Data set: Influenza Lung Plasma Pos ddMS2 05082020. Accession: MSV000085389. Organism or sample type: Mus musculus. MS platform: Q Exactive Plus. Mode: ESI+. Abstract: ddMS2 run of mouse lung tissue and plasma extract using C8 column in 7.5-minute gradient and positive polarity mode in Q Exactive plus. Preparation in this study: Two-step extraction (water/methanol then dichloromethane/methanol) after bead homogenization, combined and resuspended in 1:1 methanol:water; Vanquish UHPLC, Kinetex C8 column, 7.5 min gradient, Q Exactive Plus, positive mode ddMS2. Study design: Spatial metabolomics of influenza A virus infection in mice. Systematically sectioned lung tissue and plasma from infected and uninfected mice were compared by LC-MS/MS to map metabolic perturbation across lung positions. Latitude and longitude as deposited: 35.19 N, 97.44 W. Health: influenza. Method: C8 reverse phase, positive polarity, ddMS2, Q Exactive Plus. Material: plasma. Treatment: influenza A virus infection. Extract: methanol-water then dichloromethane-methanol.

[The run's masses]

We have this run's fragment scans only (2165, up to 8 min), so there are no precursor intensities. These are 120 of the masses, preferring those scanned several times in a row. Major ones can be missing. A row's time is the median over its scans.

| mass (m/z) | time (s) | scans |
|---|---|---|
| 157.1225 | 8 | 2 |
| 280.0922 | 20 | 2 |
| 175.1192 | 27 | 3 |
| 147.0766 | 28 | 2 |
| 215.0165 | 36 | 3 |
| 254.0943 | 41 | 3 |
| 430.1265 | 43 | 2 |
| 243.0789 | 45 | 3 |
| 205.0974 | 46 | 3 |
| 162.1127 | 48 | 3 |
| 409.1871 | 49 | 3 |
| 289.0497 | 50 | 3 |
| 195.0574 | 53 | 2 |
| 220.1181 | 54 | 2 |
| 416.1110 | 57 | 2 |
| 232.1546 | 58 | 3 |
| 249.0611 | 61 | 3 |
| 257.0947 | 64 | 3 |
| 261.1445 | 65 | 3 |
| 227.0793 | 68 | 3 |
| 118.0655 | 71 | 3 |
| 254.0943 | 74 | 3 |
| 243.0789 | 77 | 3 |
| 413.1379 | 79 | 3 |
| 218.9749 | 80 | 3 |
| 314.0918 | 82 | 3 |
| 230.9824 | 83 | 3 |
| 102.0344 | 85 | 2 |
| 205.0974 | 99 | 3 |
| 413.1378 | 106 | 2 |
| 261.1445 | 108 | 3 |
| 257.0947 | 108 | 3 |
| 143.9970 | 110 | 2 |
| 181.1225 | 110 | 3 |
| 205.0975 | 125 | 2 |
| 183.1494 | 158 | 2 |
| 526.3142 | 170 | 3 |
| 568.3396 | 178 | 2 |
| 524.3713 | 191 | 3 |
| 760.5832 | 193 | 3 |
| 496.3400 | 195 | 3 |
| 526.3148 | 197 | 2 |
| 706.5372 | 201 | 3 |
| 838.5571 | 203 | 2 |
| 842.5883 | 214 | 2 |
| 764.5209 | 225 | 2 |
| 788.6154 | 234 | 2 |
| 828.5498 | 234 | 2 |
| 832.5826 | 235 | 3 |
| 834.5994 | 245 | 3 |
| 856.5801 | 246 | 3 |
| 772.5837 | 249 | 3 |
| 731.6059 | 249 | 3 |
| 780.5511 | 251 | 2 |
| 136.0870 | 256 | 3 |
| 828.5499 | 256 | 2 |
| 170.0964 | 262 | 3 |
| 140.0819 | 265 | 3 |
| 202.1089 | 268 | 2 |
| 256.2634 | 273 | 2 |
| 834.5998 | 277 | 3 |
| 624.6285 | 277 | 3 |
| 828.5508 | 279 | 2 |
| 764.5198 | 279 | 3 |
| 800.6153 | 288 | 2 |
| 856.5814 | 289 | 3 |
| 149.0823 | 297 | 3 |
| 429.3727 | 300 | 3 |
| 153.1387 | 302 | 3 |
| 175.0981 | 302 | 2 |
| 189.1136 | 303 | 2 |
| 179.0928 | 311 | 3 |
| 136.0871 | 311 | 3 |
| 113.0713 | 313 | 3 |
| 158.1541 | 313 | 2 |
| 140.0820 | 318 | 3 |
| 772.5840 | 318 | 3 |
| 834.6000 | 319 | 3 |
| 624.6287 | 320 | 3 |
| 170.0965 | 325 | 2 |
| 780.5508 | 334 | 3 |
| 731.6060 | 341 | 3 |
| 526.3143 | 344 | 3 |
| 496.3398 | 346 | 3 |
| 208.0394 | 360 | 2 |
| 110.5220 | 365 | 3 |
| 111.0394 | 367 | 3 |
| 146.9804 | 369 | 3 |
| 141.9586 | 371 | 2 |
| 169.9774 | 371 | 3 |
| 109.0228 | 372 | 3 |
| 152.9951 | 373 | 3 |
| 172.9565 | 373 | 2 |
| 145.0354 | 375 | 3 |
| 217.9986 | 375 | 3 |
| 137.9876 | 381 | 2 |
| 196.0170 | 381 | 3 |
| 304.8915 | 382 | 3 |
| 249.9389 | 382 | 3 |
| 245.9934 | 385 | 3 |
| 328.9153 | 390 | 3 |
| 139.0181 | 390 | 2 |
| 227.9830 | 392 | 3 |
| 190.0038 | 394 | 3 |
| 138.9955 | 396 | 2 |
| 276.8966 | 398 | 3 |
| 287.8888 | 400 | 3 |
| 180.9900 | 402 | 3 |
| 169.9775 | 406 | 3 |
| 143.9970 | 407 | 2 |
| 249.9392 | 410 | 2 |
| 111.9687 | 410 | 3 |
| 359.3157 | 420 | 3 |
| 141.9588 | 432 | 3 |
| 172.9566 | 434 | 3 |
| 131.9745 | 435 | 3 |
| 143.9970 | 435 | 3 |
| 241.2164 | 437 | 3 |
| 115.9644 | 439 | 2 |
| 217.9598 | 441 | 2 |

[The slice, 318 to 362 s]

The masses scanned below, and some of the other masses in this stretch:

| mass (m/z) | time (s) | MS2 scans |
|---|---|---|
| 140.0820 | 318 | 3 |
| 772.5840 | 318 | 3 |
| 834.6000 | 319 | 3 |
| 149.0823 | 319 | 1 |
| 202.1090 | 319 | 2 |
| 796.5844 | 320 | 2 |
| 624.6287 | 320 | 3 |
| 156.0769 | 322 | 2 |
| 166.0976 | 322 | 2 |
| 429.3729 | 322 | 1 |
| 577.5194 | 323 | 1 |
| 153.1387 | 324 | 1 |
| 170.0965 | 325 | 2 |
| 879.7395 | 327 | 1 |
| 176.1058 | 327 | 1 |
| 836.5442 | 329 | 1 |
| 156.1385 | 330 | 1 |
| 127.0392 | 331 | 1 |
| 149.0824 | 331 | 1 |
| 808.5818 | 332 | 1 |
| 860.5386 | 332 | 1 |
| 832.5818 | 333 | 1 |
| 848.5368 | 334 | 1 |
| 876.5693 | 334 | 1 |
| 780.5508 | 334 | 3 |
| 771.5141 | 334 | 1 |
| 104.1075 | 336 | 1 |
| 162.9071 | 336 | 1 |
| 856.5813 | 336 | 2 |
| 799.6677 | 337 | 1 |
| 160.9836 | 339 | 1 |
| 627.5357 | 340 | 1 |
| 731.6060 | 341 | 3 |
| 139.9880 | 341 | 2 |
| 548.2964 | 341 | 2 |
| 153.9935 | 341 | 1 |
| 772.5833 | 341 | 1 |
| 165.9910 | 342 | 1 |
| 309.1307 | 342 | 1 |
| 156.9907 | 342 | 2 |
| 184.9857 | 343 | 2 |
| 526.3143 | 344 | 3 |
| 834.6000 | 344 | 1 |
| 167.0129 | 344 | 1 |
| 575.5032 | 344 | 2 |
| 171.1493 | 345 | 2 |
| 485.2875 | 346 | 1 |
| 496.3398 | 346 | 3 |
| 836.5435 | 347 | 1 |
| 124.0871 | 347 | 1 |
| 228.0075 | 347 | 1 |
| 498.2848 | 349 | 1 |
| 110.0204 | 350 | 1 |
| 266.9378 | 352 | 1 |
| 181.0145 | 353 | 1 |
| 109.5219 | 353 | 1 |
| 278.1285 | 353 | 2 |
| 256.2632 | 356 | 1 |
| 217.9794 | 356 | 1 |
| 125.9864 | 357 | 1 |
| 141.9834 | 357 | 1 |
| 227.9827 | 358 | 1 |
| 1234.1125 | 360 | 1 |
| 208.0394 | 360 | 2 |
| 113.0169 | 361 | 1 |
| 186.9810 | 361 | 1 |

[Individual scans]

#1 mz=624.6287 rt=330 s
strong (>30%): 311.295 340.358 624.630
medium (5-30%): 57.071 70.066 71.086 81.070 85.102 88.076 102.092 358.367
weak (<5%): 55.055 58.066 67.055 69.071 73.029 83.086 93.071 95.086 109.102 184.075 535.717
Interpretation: The ion is C40H82NO3+. (p = 0.99). Likely class: Fatty Acyls.
Assigned peaks: m/z 624.630 precursor | m/z 340.358 C22H46NO+ | m/z 102.092 C5H12NO+ | m/z 95.086 C7H11+ | m/z 88.076 C4H10NO+ | m/z 85.102 C6H13+ | m/z 83.086 C6H11+ | m/z 81.070 C6H9+ | m/z 71.086 C5H11+ | m/z 70.066 C4H8N+ | m/z 69.071 C5H9+ | m/z 67.055 C5H7+ | m/z 57.071 C4H9+ | m/z 55.055 C4H7+
Candidates for C40H81NO3 [M+H]+, with the chance of each: 2-[2-hydroxyethyl(octadecyl)amino]ethyl octadecanoate, CCCCCCCCCCCCCCCCCCN(CCO)CCOC(=O)CCCCCCCCCCCCCCCCC (48%) | not listed (52%)

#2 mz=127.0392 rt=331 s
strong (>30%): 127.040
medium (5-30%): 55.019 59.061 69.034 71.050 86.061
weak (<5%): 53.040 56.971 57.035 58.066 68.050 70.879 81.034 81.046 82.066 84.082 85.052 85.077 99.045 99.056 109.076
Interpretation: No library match. Formula: undetermined. Losses from the precursor: CO to 99.045, CH2O2 to 81.034, C2H2O3 to 53.040. Fragments with one fitting formula: 99.045 C5H7O2+, 81.046 C4H5N2+, 81.034 C5H5O+, 71.050 C4H7O+, 69.034 C4H5O+, 55.019 C3H3O+, 53.040 C4H5+.

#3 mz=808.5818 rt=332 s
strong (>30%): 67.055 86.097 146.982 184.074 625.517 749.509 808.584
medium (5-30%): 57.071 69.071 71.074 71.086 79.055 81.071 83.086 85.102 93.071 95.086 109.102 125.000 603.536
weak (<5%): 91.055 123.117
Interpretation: Best ion formula, uncertain: C44H84NNaO8P+. (p = 0.77). Likely class: Glycerophospholipids.
Assigned peaks: m/z 808.584 precursor | m/z 146.982 C2H5NaO4P+ | m/z 109.102 C8H13+ | m/z 95.086 C7H11+ | m/z 93.071 C7H9+ | m/z 91.055 C7H7+ | m/z 86.097 C5H12N+ | m/z 85.102 C6H13+ | m/z 83.086 C6H11+ | m/z 81.071 C6H9+ | m/z 79.055 C6H7+ | m/z 71.086 C5H11+ | m/z 69.071 C5H9+ | m/z 67.055 C5H7+ | m/z 57.071 C4H9+

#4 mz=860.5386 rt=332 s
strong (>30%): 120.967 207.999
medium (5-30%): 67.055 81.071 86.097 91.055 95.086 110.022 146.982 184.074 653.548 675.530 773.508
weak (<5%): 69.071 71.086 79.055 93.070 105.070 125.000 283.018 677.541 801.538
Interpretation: Probably PS 40:5, C46H80NO10P, as [M+Na]+. (p = 0.71).
Assigned peaks: m/z 207.999 C3H8NNaO6P+ | m/z 146.982 C2H5NaO4P+ | m/z 110.022 C3H5NNaO2+ | m/z 105.070 C8H9+ | m/z 95.086 C7H11+ | m/z 93.070 C7H9+ | m/z 91.055 C7H7+ | m/z 86.097 C5H12N+ | m/z 81.071 C6H9+ | m/z 79.055 C6H7+ | m/z 71.086 C5H11+ | m/z 67.055 C5H7+

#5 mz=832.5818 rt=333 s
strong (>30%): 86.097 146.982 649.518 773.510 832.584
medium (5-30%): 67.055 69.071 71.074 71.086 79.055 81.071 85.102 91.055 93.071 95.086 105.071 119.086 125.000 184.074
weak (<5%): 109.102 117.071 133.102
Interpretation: Likely formula C46H84NO8P ([M+Na]+, ion C46H84NNaO8P+). (p = 0.83). Likely class: Glycerophospholipids.
Assigned peaks: m/z 832.584 precursor | m/z 146.982 C2H5NaO4P+ | m/z 133.102 C10H13+ | m/z 119.086 C9H11+ | m/z 109.102 C8H13+ | m/z 105.071 C8H9+ | m/z 95.086 C7H11+ | m/z 93.071 C7H9+ | m/z 91.055 C7H7+ | m/z 86.097 C5H12N+ | m/z 85.102 C6H13+ | m/z 81.071 C6H9+ | m/z 79.055 C6H7+ | m/z 71.086 C5H11+ | m/z 69.071 C5H9+ | m/z 67.055 C5H7+

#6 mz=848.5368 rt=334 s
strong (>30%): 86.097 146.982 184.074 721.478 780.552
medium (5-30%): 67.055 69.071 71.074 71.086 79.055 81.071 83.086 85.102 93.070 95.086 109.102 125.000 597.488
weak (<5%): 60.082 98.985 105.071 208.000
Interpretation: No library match. Formula: undetermined. Fragments with one fitting formula: 109.102 C8H13+, 95.086 C7H11+, 93.070 C7H9+, 86.097 C5H12N+, 85.102 C6H13+, 83.086 C6H11+, 81.071 C6H9+, 79.055 C6H7+, 71.086 C5H11+, 69.071 C5H9+, 67.055 C5H7+.

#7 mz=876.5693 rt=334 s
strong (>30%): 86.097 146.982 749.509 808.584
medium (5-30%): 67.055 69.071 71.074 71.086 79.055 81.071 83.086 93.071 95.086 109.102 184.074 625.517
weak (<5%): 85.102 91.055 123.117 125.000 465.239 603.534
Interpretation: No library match. Formula: undetermined. Fragments with one fitting formula: 109.102 C8H13+, 95.086 C7H11+, 93.071 C7H9+, 86.097 C5H12N+, 83.086 C6H11+, 81.071 C6H9+, 79.055 C6H7+, 71.086 C5H11+, 69.071 C5H9+, 67.055 C5H7+.

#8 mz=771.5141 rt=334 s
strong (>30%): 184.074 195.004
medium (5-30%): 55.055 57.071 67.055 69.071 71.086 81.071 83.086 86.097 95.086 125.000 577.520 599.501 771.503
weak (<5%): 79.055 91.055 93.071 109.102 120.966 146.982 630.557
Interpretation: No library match. Formula: undetermined. Fragments with one fitting formula: 95.086 C7H11+, 86.097 C5H12N+, 83.086 C6H11+, 81.071 C6H9+, 71.086 C5H11+, 69.071 C5H9+, 67.055 C5H7+, 57.071 C4H9+, 55.055 C4H7+.

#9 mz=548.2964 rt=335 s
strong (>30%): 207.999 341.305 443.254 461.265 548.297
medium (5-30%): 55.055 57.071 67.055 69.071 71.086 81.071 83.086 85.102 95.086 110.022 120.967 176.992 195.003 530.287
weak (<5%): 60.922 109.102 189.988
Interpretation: A weak lead: LPS 18:0, C24H48NO9P, [M+Na]+. (p = 0.53).
Assigned peaks: m/z 548.297 precursor | m/z 530.287 C24H46NNaO8P+ | m/z 461.265 C21H43NaO7P+ | m/z 207.999 C3H8NNaO6P+ | m/z 195.003 C3H9NaO6P+ | m/z 189.988 C3H6NNaO5P+ | m/z 110.022 C3H5NNaO2+ | m/z 109.102 C8H13+ | m/z 95.086 C7H11+ | m/z 85.102 C6H13+ | m/z 83.086 C6H11+ | m/z 81.071 C6H9+ | m/z 71.086 C5H11+ | m/z 69.071 C5H9+ | m/z 67.055 C5H7+ | m/z 57.071 C4H9+ | m/z 55.055 C4H7+

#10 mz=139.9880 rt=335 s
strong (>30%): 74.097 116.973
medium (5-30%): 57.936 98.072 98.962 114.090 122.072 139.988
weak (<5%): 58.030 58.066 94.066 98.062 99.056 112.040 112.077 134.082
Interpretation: Likely inorganic or metal-containing ion. A better scan would help confirm this. (p = 0.78)

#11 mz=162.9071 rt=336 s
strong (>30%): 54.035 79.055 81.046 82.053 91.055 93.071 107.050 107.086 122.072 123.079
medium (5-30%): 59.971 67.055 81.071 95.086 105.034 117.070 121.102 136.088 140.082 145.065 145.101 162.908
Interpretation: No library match. Formula: undetermined.

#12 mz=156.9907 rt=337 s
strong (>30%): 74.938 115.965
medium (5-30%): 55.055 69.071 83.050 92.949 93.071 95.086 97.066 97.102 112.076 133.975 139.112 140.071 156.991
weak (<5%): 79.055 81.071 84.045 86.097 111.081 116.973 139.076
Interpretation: Likely inorganic or metal-containing ion. (p = 0.80)

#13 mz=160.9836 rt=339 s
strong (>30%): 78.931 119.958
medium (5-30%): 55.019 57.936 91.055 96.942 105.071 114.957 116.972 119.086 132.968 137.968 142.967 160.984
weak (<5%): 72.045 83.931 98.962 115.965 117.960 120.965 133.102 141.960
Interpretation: Likely inorganic or metal-containing ion. (p = 0.80)

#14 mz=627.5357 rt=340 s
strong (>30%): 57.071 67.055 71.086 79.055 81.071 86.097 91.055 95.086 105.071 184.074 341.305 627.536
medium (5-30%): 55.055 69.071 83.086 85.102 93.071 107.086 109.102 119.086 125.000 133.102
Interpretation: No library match. Formula: undetermined. Fragments with one fitting formula: 133.102 C10H13+, 119.086 C9H11+, 109.102 C8H13+, 107.086 C8H11+, 105.071 C8H9+, 95.086 C7H11+, 93.071 C7H9+, 91.055 C7H7+, 86.097 C5H12N+, 85.102 C6H13+, 83.086 C6H11+, 81.071 C6H9+, 79.055 C6H7+, 71.086 C5H11+, 69.071 C5H9+, 67.055 C5H7+, 57.071 C4H9+, 55.055 C4H7+. Possible markers: 91.055 (benzyl or tropylium).

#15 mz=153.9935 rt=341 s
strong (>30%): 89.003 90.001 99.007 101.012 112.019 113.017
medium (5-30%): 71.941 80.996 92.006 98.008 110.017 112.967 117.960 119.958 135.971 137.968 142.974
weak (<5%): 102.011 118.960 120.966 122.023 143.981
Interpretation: Likely inorganic or metal-containing ion. A better scan would help confirm this. (p = 0.78)

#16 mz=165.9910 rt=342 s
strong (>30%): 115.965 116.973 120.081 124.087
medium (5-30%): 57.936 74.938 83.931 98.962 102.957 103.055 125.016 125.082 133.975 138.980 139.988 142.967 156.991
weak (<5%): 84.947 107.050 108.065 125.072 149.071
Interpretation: Likely inorganic or metal-containing ion. A better scan would help confirm this. (p = 0.76)

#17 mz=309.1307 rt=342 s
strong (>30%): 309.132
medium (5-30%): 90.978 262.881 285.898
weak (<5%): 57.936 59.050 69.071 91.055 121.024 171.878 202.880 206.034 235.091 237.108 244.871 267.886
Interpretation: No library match. Formula: undetermined. Fragments with one fitting formula: 91.055 C7H7+, 69.071 C5H9+, 59.050 C3H7O+. Possible markers: 91.055 (benzyl or tropylium).

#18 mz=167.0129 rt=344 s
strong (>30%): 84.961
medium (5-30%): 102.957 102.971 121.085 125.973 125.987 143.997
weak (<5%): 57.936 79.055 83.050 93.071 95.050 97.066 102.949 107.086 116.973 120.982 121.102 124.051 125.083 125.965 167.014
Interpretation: Likely inorganic or metal-containing ion. (p = 0.80)

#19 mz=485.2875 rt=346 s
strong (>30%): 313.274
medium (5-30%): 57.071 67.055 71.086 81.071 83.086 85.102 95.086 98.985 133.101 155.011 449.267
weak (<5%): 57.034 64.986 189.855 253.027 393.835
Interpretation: The ion is C22H46O9P+.

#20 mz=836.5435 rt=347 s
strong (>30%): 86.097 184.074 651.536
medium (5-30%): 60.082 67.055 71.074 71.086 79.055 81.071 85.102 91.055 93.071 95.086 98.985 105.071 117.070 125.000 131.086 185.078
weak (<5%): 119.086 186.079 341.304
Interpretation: Likely formula C46H78NO10P ([M+H]+, ion C46H79NO10P+). (p = 0.92). Likely class: Glycerophospholipids. A better scan would help confirm this.
Assigned peaks: m/z 184.074 C5H15NO4P+ | m/z 131.086 C10H11+ | m/z 125.000 C2H6O4P+ | m/z 119.086 C9H11+ | m/z 117.070 C9H9+ | m/z 105.071 C8H9+ | m/z 98.985 H4O4P+ | m/z 95.086 C7H11+ | m/z 93.071 C7H9+ | m/z 91.055 C7H7+ | m/z 86.097 C5H12N+ | m/z 85.102 C6H13+ | m/z 81.071 C6H9+ | m/z 79.055 C6H7+ | m/z 71.086 C5H11+ | m/z 67.055 C5H7+ | m/z 60.082 C3H10N+

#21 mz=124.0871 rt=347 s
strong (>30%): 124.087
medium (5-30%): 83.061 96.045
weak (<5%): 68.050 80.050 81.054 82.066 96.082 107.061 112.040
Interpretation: The ion is C6H10N3+. A better scan would help confirm this. (p = 0.97).
Assigned peaks: m/z 124.087 precursor | m/z 107.061 C6H7N2+ | m/z 83.061 C4H7N2+ | m/z 82.066 C5H8N+ | m/z 80.050 C5H6N+ | m/z 68.050 C4H6N+

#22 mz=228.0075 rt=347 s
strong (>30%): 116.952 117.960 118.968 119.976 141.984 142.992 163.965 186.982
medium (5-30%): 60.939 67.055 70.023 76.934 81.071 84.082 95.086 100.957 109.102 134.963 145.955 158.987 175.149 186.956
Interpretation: Likely inorganic or metal-containing ion. (p = 0.80)

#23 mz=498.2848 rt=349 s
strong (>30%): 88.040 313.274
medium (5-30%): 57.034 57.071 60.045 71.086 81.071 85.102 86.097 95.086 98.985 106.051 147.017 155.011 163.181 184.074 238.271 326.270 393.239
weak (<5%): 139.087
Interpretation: The ion is C22H45NO9P+. (p = 1.00). Likely class: Glycerophospholipids.
Assigned peaks: m/z 326.270 C19H36NO3+ | m/z 184.074 C5H15NO4P+ | m/z 155.011 C3H8O5P+ | m/z 106.051 C3H8NO3+ | m/z 98.985 H4O4P+ | m/z 95.086 C7H11+ | m/z 88.040 C3H6NO2+ | m/z 86.097 C5H12N+ | m/z 85.102 C6H13+ | m/z 81.071 C6H9+ | m/z 71.086 C5H11+ | m/z 60.045 C2H6NO+ | m/z 57.071 C4H9+ | m/z 57.034 C3H5O+

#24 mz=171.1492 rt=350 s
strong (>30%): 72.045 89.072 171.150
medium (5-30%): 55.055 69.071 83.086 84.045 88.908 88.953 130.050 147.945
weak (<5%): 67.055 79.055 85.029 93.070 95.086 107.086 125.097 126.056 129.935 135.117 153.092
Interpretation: [M+H]+ of C9H18N2O; best candidate, uncertain: 3-Cyclohexyl-1,1-dimethylurea, CN(C)C(=O)NC1CCCCC1. (p = 0.54).
Assigned peaks: m/z 171.150 precursor | m/z 125.097 C8H13O+ | m/z 107.086 C8H11+ | m/z 95.086 C7H11+ | m/z 93.070 C7H9+ | m/z 89.072 C3H9N2O+ | m/z 84.045 C4H6NO+ | m/z 83.086 C6H11+ | m/z 79.055 C6H7+ | m/z 72.045 C3H6NO+ | m/z 69.071 C5H9+ | m/z 55.055 C4H7+
Candidates for C9H18N2O [M+H]+, with the chance of each: 3-Cyclohexyl-1,1-dimethylurea, CN(C)C(=O)NC1CCCCC1 (54%) | not listed (46%)

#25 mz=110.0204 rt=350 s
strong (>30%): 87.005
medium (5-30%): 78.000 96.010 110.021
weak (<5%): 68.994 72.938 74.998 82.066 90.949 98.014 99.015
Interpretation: Likely inorganic or metal-containing ion. A better scan would help confirm this. (p = 0.90)

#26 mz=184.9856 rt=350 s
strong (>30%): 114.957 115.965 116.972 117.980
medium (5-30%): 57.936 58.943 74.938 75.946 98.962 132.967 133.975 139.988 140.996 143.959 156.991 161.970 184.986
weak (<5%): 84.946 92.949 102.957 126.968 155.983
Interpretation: Likely inorganic or metal-containing ion. (p = 0.80)

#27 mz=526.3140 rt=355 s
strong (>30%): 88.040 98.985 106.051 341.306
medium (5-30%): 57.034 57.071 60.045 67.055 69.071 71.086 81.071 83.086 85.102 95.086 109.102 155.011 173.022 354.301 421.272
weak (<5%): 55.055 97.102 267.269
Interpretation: This mass peaks at the same time as that of scan 9, and together they fit one molecule, C24H48NO9P, as [M+Na]+ there and [M+H]+ here. [M+H]+ of LPS 18:0, C24H48NO9P. (p = 0.95).
Assigned peaks: m/z 421.272 C21H42O6P+ | m/z 354.301 C21H40NO3+ | m/z 341.306 C21H41O3+ | m/z 173.022 C3H10O6P+ | m/z 155.011 C3H8O5P+ | m/z 109.102 C8H13+ | m/z 106.051 C3H8NO3+ | m/z 98.985 H4O4P+ | m/z 97.102 C7H13+ | m/z 95.086 C7H11+ | m/z 88.040 C3H6NO2+ | m/z 85.102 C6H13+ | m/z 83.086 C6H11+ | m/z 81.071 C6H9+ | m/z 71.086 C5H11+ | m/z 69.071 C5H9+ | m/z 67.055 C5H7+ | m/z 60.045 C2H6NO+ | m/z 57.071 C4H9+ | m/z 57.034 C3H5O+

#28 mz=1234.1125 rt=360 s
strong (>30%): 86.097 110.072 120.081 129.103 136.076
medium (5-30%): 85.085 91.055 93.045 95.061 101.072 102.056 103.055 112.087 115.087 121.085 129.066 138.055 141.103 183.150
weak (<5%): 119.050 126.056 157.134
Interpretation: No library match. Formula: undetermined. Fragments with one fitting formula: 141.103 C7H13N2O+, 129.103 C6H13N2O+, 120.081 C8H10N+, 115.087 C5H11N2O+, 112.087 C5H10N3+, 110.072 C5H8N3+, 103.055 C8H7+, 102.056 C4H8NO2+, 101.072 C4H9N2O+, 95.061 C5H7N2+, 93.045 C5H5N2+, 91.055 C7H7+, 86.097 C5H12N+. Possible markers: 120.081 (phenylalanine immonium), 110.072 (histidine immonium), 91.055 (benzyl or tropylium).

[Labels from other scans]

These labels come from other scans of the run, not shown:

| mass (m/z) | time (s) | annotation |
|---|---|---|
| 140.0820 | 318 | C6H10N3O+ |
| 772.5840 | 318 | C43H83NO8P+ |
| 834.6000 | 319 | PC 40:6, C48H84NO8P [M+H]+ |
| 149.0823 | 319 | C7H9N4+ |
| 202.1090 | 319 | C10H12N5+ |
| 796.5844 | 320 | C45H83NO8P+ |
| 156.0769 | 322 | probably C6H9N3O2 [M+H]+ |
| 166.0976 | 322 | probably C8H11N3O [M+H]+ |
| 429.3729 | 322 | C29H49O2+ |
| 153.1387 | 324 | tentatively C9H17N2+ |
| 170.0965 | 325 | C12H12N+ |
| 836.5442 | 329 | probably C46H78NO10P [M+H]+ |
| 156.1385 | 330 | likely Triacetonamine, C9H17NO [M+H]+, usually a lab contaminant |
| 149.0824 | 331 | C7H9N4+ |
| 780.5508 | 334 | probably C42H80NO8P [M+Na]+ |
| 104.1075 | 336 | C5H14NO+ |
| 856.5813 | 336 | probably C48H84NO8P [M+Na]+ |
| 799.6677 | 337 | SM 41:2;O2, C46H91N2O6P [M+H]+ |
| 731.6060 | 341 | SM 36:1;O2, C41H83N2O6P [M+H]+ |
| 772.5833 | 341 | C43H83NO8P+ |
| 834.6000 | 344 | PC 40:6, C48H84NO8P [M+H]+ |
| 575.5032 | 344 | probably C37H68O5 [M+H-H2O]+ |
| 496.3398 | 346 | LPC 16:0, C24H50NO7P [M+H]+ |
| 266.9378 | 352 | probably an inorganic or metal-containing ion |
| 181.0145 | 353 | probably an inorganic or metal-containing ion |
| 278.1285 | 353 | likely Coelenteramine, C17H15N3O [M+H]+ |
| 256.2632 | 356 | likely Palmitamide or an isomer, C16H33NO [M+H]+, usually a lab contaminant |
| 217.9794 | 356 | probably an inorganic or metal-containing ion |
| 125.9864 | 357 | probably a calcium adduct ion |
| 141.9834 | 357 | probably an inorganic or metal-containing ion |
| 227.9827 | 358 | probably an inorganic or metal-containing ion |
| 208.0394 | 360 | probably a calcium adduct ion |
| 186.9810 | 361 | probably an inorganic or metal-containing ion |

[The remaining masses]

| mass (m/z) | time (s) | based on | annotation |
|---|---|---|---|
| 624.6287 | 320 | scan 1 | C40H82NO3+ |
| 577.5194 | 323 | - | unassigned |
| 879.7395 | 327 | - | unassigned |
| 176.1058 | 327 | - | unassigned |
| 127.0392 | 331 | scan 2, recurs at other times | unassigned (perhaps background, or a peak's tail) |
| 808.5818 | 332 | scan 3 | tentatively C44H84NNaO8P+ |
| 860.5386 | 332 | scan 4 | likely PS 40:5, C46H80NO10P [M+Na]+ |
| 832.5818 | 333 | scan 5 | probably C46H84NO8P [M+Na]+ |
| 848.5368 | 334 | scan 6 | unassigned |
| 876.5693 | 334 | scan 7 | unassigned |
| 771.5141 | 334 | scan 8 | unassigned |
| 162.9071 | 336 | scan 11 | unassigned |
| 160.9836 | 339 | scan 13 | probably an inorganic or metal-containing ion |
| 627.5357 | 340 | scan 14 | unassigned |
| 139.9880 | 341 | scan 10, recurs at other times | probably an inorganic or metal-containing ion (perhaps background, or a peak's tail) |
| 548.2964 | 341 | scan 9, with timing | probably [M+Na]+ of the molecule that gives 526.3143 (LPS 18:0) |
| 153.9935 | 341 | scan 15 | probably an inorganic or metal-containing ion |
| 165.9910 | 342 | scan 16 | probably an inorganic or metal-containing ion |
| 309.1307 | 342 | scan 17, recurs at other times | unassigned (perhaps background, or a peak's tail) |
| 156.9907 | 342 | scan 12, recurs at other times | probably an inorganic or metal-containing ion (perhaps background, or a peak's tail) |
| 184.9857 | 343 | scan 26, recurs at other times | probably an inorganic or metal-containing ion (perhaps background, or a peak's tail) |
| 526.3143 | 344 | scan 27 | LPS 18:0, C24H48NO9P [M+H]+ |
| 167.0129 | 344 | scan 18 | probably an inorganic or metal-containing ion |
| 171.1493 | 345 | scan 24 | tentatively 3-Cyclohexyl-1,1-dimethylurea, C9H18N2O [M+H]+ |
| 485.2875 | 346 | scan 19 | probably C22H46O9P+ |
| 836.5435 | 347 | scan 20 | probably C46H78NO10P [M+H]+ |
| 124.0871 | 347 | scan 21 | probably C6H10N3+ |
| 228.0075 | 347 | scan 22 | probably an inorganic or metal-containing ion |
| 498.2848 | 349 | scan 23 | C22H45NO9P+ |
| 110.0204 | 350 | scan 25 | probably an inorganic or metal-containing ion |
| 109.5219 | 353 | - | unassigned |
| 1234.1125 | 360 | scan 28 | unassigned |
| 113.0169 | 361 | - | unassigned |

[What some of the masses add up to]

- At 344 s, 2 masses probably come from one molecule, LPS 18:0 (C24H48NO9P): 526.3143 [M+H]+ and 548.2964 [M+Na]+.